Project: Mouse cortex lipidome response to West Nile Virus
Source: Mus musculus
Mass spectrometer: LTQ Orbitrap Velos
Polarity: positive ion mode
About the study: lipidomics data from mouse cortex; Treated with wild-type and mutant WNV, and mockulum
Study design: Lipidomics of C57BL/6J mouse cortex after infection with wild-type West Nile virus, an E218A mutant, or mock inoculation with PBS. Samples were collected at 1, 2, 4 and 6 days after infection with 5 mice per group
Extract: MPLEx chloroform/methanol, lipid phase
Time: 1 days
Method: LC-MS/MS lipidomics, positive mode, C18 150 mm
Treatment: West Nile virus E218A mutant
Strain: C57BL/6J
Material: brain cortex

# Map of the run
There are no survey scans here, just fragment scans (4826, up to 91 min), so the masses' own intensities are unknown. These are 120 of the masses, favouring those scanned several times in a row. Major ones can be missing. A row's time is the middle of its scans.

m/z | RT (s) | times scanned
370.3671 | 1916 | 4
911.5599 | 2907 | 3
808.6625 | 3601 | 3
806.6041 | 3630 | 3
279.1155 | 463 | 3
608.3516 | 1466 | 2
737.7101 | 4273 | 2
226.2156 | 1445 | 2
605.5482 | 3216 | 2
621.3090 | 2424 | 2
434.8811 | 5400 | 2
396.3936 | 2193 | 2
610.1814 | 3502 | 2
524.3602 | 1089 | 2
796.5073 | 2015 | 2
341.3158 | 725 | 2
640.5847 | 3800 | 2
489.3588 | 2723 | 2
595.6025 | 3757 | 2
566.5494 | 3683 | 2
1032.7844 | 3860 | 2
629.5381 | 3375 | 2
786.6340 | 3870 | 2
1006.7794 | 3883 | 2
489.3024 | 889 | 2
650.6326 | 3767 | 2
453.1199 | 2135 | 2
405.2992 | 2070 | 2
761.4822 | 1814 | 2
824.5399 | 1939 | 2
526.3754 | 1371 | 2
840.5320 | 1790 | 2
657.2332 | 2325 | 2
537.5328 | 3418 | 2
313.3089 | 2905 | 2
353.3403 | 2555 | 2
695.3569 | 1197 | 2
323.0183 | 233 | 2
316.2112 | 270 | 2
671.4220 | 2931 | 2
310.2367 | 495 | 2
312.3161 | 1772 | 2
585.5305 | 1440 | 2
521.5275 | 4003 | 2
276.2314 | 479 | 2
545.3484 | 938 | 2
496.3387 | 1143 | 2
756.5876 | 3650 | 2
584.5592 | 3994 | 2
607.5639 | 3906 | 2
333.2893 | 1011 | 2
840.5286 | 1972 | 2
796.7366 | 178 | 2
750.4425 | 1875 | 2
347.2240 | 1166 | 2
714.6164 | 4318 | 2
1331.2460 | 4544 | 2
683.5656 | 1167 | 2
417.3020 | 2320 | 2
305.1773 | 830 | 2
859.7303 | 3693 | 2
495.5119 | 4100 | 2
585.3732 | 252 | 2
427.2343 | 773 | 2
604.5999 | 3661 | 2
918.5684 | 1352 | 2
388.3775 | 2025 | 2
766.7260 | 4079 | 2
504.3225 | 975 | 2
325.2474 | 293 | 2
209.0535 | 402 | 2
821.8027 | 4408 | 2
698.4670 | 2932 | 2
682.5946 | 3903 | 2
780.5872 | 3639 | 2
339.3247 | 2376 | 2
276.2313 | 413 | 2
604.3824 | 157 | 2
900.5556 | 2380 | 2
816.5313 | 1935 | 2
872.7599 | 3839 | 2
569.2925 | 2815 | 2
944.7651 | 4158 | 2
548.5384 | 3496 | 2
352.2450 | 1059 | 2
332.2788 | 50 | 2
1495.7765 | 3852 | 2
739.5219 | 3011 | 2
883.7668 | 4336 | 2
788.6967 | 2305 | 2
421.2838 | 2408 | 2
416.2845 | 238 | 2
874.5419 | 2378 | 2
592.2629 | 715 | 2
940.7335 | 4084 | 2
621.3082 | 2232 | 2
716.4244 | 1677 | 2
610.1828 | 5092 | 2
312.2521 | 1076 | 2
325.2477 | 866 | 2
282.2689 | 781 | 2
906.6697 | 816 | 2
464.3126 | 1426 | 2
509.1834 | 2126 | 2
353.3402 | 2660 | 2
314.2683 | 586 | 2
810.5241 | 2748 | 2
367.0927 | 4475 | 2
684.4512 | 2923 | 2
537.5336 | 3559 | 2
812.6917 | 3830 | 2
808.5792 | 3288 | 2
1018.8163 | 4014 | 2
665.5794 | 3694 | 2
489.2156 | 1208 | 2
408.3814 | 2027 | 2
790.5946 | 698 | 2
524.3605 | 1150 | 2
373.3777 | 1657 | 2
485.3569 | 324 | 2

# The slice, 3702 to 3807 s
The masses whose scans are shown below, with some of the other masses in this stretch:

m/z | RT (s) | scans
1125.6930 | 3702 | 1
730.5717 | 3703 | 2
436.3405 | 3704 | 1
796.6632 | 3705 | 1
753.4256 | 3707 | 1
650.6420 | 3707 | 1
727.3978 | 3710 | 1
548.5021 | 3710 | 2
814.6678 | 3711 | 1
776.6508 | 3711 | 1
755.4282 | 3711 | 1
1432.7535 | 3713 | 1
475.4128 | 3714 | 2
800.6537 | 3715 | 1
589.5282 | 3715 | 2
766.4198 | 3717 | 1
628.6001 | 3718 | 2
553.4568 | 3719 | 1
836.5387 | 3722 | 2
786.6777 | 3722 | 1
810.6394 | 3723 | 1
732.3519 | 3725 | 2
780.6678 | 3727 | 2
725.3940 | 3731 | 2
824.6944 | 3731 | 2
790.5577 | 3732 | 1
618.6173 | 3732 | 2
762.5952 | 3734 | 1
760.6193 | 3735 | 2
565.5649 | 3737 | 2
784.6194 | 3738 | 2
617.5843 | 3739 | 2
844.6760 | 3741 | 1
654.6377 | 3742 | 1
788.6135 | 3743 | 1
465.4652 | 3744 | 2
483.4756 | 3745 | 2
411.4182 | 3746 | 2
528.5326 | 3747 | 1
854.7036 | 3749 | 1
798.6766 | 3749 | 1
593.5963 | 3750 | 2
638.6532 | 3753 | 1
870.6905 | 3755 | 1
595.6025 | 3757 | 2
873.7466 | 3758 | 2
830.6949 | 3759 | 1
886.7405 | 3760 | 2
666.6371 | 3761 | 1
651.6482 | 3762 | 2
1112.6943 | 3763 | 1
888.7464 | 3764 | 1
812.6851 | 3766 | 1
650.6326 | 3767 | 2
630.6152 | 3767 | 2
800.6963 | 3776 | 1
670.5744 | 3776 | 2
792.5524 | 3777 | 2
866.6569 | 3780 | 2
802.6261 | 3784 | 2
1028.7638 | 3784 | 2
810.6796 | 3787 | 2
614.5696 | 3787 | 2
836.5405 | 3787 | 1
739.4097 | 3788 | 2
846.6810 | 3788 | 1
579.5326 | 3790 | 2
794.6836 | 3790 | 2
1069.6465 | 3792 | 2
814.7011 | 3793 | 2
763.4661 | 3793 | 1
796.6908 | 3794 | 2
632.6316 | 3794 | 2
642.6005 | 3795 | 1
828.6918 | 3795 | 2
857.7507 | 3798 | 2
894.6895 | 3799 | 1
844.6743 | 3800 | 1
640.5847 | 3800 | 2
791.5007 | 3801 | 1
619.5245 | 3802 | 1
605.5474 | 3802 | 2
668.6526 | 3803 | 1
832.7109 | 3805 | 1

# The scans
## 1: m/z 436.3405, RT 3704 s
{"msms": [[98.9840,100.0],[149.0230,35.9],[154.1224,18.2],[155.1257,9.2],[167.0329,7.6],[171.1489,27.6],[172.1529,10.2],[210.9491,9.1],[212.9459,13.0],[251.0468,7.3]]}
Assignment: Tentative composition C26H46NO4+. A better scan would help confirm this.

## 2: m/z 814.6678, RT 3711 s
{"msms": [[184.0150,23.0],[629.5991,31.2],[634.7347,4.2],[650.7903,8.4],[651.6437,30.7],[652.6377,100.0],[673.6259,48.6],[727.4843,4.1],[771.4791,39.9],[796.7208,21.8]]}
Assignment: Tentative composition C47H93NO7P+.
Peak assignments:
- 673.6259 = C41H86O4P+ (loss of C6H7NO3)
- 652.6377 = C45H82NO+
- 651.6437 = C46H83O+
- 184.0150 = C7H7NO3P+

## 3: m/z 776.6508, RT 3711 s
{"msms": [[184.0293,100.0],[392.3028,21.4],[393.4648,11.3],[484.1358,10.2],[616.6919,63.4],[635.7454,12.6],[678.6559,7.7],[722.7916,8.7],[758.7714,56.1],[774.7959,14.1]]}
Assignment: Tentative composition C44H91NO7P+. A better scan would help confirm this.

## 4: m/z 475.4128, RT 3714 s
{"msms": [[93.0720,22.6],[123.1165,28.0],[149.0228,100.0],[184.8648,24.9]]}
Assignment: Tentative composition C31H55O3+.

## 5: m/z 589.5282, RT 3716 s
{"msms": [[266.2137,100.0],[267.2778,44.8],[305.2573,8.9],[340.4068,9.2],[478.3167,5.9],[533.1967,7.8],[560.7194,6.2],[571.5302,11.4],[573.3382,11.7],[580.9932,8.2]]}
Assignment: Tentative composition C37H69N2O3+. Another ion of the same compound would help confirm this.

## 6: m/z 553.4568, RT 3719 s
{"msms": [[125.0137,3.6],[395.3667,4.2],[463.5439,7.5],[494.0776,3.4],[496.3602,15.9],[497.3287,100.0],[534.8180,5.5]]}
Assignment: Tentative composition C35H62NaO3+. Another ion of the same compound would help confirm this.

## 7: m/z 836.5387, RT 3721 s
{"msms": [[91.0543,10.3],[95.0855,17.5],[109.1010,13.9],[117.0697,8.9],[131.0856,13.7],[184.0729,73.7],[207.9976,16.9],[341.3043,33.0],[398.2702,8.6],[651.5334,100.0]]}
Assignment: Lipid: PS 40:6 (C46H78NO10P, [M+H]+).
Peak assignments:
- 398.2702 = C25H36NO3+
- 341.3043 = C21H41O3+
- 131.0856 = C10H11+
- 117.0697 = C9H9+
- 109.1010 = C8H13+
- 95.0855 = C7H11+
- 91.0543 = C7H7+

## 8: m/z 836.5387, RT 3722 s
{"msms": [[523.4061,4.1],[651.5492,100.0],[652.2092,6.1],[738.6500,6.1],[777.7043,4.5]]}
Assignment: Lipid PS 40:6 (C46H78NO10P, [M+H]+); chains and positions are not fixed. A better scan would help confirm this.

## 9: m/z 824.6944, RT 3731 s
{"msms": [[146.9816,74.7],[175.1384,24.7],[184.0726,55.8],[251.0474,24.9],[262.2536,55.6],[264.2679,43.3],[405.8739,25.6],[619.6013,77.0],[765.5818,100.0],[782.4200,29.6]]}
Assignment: hexosylceramide; HexCer 43:2;O2; C49H93NO8; [M+H]+.
Peak assignments:
- 619.6013 = C41H79O3+
- 264.2679 = C18H34N+
- 262.2536 = C18H32N+

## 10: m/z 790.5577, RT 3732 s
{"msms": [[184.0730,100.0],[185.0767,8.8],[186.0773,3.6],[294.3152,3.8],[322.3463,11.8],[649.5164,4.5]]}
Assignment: Likely formula C42H80NO10P ([M+H]+, ion C42H81NO10P+). A better scan would help confirm this.
Peak assignments:
- 649.5164 = C36H74O7P+ (loss of C6H7NO3)
- 322.3463 = C22H44N+
- 184.0730 = C5H15NO4P+

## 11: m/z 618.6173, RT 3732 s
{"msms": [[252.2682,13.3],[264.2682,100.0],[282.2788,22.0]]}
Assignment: Level 3: Cer 18:1;O2/23:0 | C41H81NO3 | [M+H-H2O]+.
Peak assignments:
- 282.2788 = C18H36NO+
- 264.2682 = C18H34N+
- 252.2682 = C17H34N+

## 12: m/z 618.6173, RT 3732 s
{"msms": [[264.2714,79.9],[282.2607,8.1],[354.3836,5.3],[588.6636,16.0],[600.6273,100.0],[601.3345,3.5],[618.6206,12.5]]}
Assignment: The ion is C41H80NO2+. A better scan would help confirm this. Some main peaks are unassigned, so the spectrum may be mixed.

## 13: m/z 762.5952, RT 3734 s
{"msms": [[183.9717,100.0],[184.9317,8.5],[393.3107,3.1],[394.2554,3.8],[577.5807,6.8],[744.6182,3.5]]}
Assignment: Tentative composition C42H85NO8P+. A better scan would help confirm this.

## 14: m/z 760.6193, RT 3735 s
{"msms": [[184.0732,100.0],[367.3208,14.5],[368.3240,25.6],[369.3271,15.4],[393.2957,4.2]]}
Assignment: Lipid: PC O-35:1 (C43H86NO7P, [M+H]+). Only the total of carbons and double bonds is known.
Peak assignments:
- 367.3208 = C23H43O3+
- 184.0732 = C5H15NO4P+

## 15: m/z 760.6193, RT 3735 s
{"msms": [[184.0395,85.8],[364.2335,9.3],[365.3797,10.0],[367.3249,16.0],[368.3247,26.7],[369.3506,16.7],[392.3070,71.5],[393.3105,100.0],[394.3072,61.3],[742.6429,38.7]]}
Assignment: Tentative composition C43H87NO7P+.
Peak assignments:
- 394.3072 = C20H45NO4P+
- 393.3105 = C21H46O4P+
- 369.3506 = C27H45+

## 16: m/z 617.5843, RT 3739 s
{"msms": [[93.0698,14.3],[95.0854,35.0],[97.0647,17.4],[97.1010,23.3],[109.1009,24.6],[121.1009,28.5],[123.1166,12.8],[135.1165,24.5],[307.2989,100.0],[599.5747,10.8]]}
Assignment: Ion C41H77O3+; neutral C41H76O3, RDBE 4; structure open.
Peak assignments:
- 599.5747 = C41H75O2+ (loss of H2O)
- 307.2989 = C21H39O+
- 135.1165 = C10H15+
- 123.1166 = C9H15+
- 121.1009 = C9H13+
- 109.1009 = C8H13+
- 97.1010 = C7H13+
- 97.0647 = C6H9O+
- 95.0854 = C7H11+
- 93.0698 = C7H9+

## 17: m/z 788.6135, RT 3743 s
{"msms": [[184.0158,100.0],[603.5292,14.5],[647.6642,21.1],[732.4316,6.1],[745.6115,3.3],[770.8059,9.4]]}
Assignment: Tentatively the lipid PC 36:1 (C44H86NO8P, [M+H]+). A better scan would help confirm this.
Peak assignments:
- 184.0158 = C7H7NO3P+

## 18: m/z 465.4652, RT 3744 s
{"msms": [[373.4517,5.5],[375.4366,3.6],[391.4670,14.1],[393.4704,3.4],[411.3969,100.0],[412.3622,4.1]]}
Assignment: Tentative composition C31H61O2+. Another ion of the same compound would help confirm this. Some main peaks are unassigned, so the spectrum may be mixed.

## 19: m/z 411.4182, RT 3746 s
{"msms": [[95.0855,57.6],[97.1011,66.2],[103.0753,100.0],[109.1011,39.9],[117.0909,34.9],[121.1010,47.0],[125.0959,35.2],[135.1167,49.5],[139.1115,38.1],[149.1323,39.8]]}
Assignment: Likely formula C27H54O2 ([M+H]+, ion C27H55O2+).
Peak assignments:
- 149.1323 = C11H17+
- 139.1115 = C9H15O+
- 135.1167 = C10H15+
- 125.0959 = C8H13O+
- 121.1010 = C9H13+
- 117.0909 = C6H13O2+
- 109.1011 = C8H13+
- 103.0753 = C5H11O2+
- 97.1011 = C7H13+
- 95.0855 = C7H11+
Candidates for C27H54O2 [M+H]+, with the chance of each:
- Methyl hexacosanoate, CCCCCCCCCCCCCCCCCCCCCCCCCC(=O)OC: 33%
- 3-methylbutyl docosanoate, CCCCCCCCCCCCCCCCCCCCCC(=O)OCCC(C)C: 3%
- other: 64%

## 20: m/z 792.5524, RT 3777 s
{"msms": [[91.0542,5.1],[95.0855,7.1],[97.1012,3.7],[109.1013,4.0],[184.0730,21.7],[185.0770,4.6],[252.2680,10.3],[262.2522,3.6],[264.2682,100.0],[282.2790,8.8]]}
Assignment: The ion is C45H79NO8P+. Class: Glycerophospholipids.
Peak assignments:
- 282.2790 = C18H36NO+
- 264.2682 = C18H34N+
- 252.2680 = C17H34N+
- 184.0730 = C5H15NO4P+
- 95.0855 = C7H11+
- 91.0542 = C7H7+

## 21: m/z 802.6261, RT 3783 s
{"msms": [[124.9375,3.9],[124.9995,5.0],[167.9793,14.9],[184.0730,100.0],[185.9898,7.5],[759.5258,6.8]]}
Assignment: Level 3: PC 37:1 | C45H88NO8P | [M+H]+. Only the total of carbons and double bonds is known.
Peak assignments:
- 184.0730 = C5H15NO4P+
- 124.9995 = C2H6O4P+

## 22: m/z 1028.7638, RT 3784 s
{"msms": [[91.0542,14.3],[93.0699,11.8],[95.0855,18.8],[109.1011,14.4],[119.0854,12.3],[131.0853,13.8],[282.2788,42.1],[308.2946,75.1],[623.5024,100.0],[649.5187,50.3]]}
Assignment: By mass alone: 131.0853 C10H11+, 119.0854 C9H11+, 109.1011 C8H13+, 95.0855 C7H11+, 93.0699 C7H9+, 91.0542 C7H7+.

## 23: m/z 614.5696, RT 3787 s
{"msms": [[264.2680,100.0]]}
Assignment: The ion is C37H76NO5+.
Peak assignments:
- 264.2680 = C18H34N+

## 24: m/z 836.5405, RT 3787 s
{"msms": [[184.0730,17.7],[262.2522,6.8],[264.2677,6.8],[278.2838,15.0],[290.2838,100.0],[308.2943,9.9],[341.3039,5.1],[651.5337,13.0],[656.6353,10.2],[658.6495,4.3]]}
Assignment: Likely formula C46H78NO10P ([M+H]+, ion C46H79NO10P+). Class: Glycerophospholipids.
Peak assignments:
- 341.3039 = C21H41O3+
- 308.2943 = C20H38NO+
- 290.2838 = C20H36N+
- 278.2838 = C19H36N+
- 264.2677 = C18H34N+
- 262.2522 = C18H32N+
- 184.0730 = C5H15NO4P+

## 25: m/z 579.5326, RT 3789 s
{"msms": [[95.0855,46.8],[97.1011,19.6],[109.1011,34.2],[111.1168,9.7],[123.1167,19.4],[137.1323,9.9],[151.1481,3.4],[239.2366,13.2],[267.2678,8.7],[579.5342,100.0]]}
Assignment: The ion is C37H71O4+.
Peak assignments:
- 579.5342 = C37H71O4+ precursor
- 267.2678 = C18H35O+
- 239.2366 = C16H31O+
- 151.1481 = C11H19+
- 137.1323 = C10H17+
- 123.1167 = C9H15+
- 111.1168 = C8H15+
- 109.1011 = C8H13+
- 97.1011 = C7H13+
- 95.0855 = C7H11+

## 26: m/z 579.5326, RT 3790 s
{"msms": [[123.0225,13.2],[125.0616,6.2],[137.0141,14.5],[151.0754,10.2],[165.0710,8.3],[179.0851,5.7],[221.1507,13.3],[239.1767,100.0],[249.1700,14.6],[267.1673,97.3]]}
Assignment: The ion is C37H71O4+. A better scan would help confirm this.

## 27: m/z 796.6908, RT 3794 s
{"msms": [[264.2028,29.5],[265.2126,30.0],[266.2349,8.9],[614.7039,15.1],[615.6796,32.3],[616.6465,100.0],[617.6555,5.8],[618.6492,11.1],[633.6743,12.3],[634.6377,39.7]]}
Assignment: The ion is C48H92NO7+. The selected precursor is its M+2 isotope peak.

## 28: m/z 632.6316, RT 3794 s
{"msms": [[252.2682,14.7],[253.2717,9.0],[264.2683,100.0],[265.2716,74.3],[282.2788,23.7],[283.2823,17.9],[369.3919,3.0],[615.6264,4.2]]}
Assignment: The ion is C42H82NO2+.
Peak assignments:
- 282.2788 = C18H36NO+
- 264.2683 = C18H34N+
- 252.2682 = C17H34N+

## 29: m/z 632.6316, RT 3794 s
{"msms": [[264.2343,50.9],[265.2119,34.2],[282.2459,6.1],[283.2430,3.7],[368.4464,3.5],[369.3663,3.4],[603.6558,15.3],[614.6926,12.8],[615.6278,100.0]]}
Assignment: The ion is C42H82NO2+. A better scan would help confirm this.

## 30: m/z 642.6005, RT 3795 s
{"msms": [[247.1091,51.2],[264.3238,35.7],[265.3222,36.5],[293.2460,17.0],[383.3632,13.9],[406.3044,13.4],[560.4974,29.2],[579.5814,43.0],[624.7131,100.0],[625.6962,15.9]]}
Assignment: Tentative composition C39H80NO5+.

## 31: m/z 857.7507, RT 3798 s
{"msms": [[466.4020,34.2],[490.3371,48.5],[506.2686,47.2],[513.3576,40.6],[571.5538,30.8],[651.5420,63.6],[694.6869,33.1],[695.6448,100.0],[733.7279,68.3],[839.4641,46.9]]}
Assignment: Tentative composition C50H101N2O8+. A better scan would help confirm this.

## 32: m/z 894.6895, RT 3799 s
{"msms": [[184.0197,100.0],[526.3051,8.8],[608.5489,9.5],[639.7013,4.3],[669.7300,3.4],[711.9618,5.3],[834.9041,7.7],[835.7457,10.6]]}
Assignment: The ion is C52H97NO8P+. A better scan would help confirm this.

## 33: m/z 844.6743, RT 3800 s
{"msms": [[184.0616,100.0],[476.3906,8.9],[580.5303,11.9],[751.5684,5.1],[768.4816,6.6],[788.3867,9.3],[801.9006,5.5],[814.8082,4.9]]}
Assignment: Tentative composition C48H95NO8P+. A better scan would help confirm this.

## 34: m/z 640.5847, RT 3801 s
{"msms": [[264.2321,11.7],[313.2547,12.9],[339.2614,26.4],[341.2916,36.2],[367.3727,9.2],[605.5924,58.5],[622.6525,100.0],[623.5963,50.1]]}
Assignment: Tentative composition C39H78NO5+. A better scan would help confirm this. Some main peaks are unassigned, so the spectrum may be mixed.

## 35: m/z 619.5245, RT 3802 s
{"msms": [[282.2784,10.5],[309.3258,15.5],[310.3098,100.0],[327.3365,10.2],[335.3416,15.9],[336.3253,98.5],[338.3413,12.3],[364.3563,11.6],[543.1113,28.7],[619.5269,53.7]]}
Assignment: Tentative composition C37H72NaO5+. A better scan would help confirm this. Some main peaks are unassigned, so the spectrum may be mixed.

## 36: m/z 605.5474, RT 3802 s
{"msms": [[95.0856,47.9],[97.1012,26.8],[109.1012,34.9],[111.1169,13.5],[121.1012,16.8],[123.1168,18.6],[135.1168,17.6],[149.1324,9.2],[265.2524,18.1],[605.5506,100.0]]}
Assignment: Likely formula C39H74O5 ([M+H-H2O]+, ion C39H73O4+).
Peak assignments:
- 605.5506 = C39H73O4+ precursor
- 265.2524 = C18H33O+
- 149.1324 = C11H17+
- 135.1168 = C10H15+
- 123.1168 = C9H15+
- 121.1012 = C9H13+
- 111.1169 = C8H15+
- 109.1012 = C8H13+
- 97.1012 = C7H13+
- 95.0856 = C7H11+

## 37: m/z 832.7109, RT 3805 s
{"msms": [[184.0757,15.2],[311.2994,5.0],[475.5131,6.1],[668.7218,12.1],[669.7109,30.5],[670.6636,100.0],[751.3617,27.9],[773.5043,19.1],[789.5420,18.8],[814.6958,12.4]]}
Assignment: Tentative composition C48H99NO7P+.
Peak assignments:
- 184.0757 = C12H10NO+

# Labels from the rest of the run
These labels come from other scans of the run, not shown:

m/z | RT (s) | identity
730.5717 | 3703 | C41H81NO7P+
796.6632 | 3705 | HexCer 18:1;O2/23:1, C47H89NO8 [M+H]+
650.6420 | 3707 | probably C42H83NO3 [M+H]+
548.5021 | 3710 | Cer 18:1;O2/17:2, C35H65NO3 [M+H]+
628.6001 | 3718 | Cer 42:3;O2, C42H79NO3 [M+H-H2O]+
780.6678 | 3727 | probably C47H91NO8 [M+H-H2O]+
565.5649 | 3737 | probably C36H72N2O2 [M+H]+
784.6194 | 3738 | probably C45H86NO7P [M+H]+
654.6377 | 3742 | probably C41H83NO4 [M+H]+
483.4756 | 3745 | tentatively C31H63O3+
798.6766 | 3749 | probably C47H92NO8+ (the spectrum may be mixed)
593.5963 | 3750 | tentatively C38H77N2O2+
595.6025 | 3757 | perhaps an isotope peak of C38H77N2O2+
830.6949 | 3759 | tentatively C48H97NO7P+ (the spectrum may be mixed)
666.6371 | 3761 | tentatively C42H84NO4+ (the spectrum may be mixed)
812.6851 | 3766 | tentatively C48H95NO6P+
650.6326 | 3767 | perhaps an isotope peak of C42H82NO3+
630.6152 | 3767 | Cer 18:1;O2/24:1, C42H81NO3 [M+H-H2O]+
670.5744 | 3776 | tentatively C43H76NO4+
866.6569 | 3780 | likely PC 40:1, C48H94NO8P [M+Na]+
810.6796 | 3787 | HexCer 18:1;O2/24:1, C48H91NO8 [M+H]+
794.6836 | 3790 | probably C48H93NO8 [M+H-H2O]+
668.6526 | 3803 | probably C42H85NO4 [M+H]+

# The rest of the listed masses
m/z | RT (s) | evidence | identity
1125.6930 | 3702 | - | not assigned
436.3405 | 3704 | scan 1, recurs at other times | tentatively C26H46NO4+ (perhaps background, or a peak's tail)
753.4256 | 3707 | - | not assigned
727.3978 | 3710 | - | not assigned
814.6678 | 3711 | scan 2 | tentatively C47H93NO7P+
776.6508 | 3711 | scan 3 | tentatively C44H91NO7P+
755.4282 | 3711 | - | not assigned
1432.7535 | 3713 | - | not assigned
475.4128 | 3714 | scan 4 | tentatively C31H55O3+
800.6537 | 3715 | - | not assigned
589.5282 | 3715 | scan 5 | tentatively C37H69N2O3+
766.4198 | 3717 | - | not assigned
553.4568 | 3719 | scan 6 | tentatively C35H62NaO3+
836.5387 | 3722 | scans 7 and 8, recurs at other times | PS 40:6, C46H78NO10P [M+H]+ (perhaps background, or a peak's tail)
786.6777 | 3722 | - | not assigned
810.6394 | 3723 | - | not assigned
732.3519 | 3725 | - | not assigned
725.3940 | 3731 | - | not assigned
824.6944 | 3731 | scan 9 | HexCer 43:2;O2, C49H93NO8 [M+H]+
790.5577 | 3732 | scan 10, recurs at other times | probably C42H80NO10P [M+H]+ (perhaps background, or a peak's tail)
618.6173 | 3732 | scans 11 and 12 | Cer 18:1;O2/23:0, C41H81NO3 [M+H-H2O]+
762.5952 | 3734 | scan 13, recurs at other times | tentatively C42H85NO8P+ (perhaps background, or a peak's tail)
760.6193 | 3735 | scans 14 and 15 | PC O-35:1, C43H86NO7P [M+H]+
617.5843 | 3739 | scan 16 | C41H77O3+
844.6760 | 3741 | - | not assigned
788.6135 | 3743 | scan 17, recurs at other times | tentatively PC 36:1, C44H86NO8P [M+H]+ (perhaps background, or a peak's tail)
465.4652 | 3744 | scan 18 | tentatively C31H61O2+ (the spectrum may be mixed)
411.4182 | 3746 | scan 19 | probably C27H54O2 [M+H]+
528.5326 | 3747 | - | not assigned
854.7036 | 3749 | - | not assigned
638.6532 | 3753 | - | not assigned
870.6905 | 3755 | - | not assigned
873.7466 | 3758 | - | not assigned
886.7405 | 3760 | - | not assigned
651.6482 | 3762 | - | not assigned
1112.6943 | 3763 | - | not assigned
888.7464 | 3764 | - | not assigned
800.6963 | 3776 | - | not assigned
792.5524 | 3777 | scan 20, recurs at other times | C45H79NO8P+ (perhaps background, or a peak's tail)
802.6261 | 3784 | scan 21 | PC 37:1, C45H88NO8P [M+H]+
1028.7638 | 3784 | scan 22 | not assigned
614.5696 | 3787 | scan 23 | C37H76NO5+
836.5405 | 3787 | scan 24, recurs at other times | probably C46H78NO10P [M+H]+ (perhaps background, or a peak's tail)
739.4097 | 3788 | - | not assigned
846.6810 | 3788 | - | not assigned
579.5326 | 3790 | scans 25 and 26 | C37H71O4+
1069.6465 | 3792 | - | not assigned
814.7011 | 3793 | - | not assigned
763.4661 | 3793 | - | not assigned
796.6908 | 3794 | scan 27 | perhaps an isotope peak of C48H92NO7+
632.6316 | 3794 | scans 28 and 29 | C42H82NO2+
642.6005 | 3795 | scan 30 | tentatively C39H80NO5+
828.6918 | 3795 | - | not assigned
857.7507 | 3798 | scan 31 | tentatively C50H101N2O8+
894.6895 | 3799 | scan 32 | probably C52H97NO8P+
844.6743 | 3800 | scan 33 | tentatively C48H95NO8P+
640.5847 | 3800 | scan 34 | tentatively C39H78NO5+ (the spectrum may be mixed)
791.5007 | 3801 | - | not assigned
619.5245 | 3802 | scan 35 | tentatively C37H72NaO5+ (the spectrum may be mixed)
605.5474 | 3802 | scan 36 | probably C39H74O5 [M+H-H2O]+
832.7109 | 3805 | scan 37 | tentatively C48H99NO7P+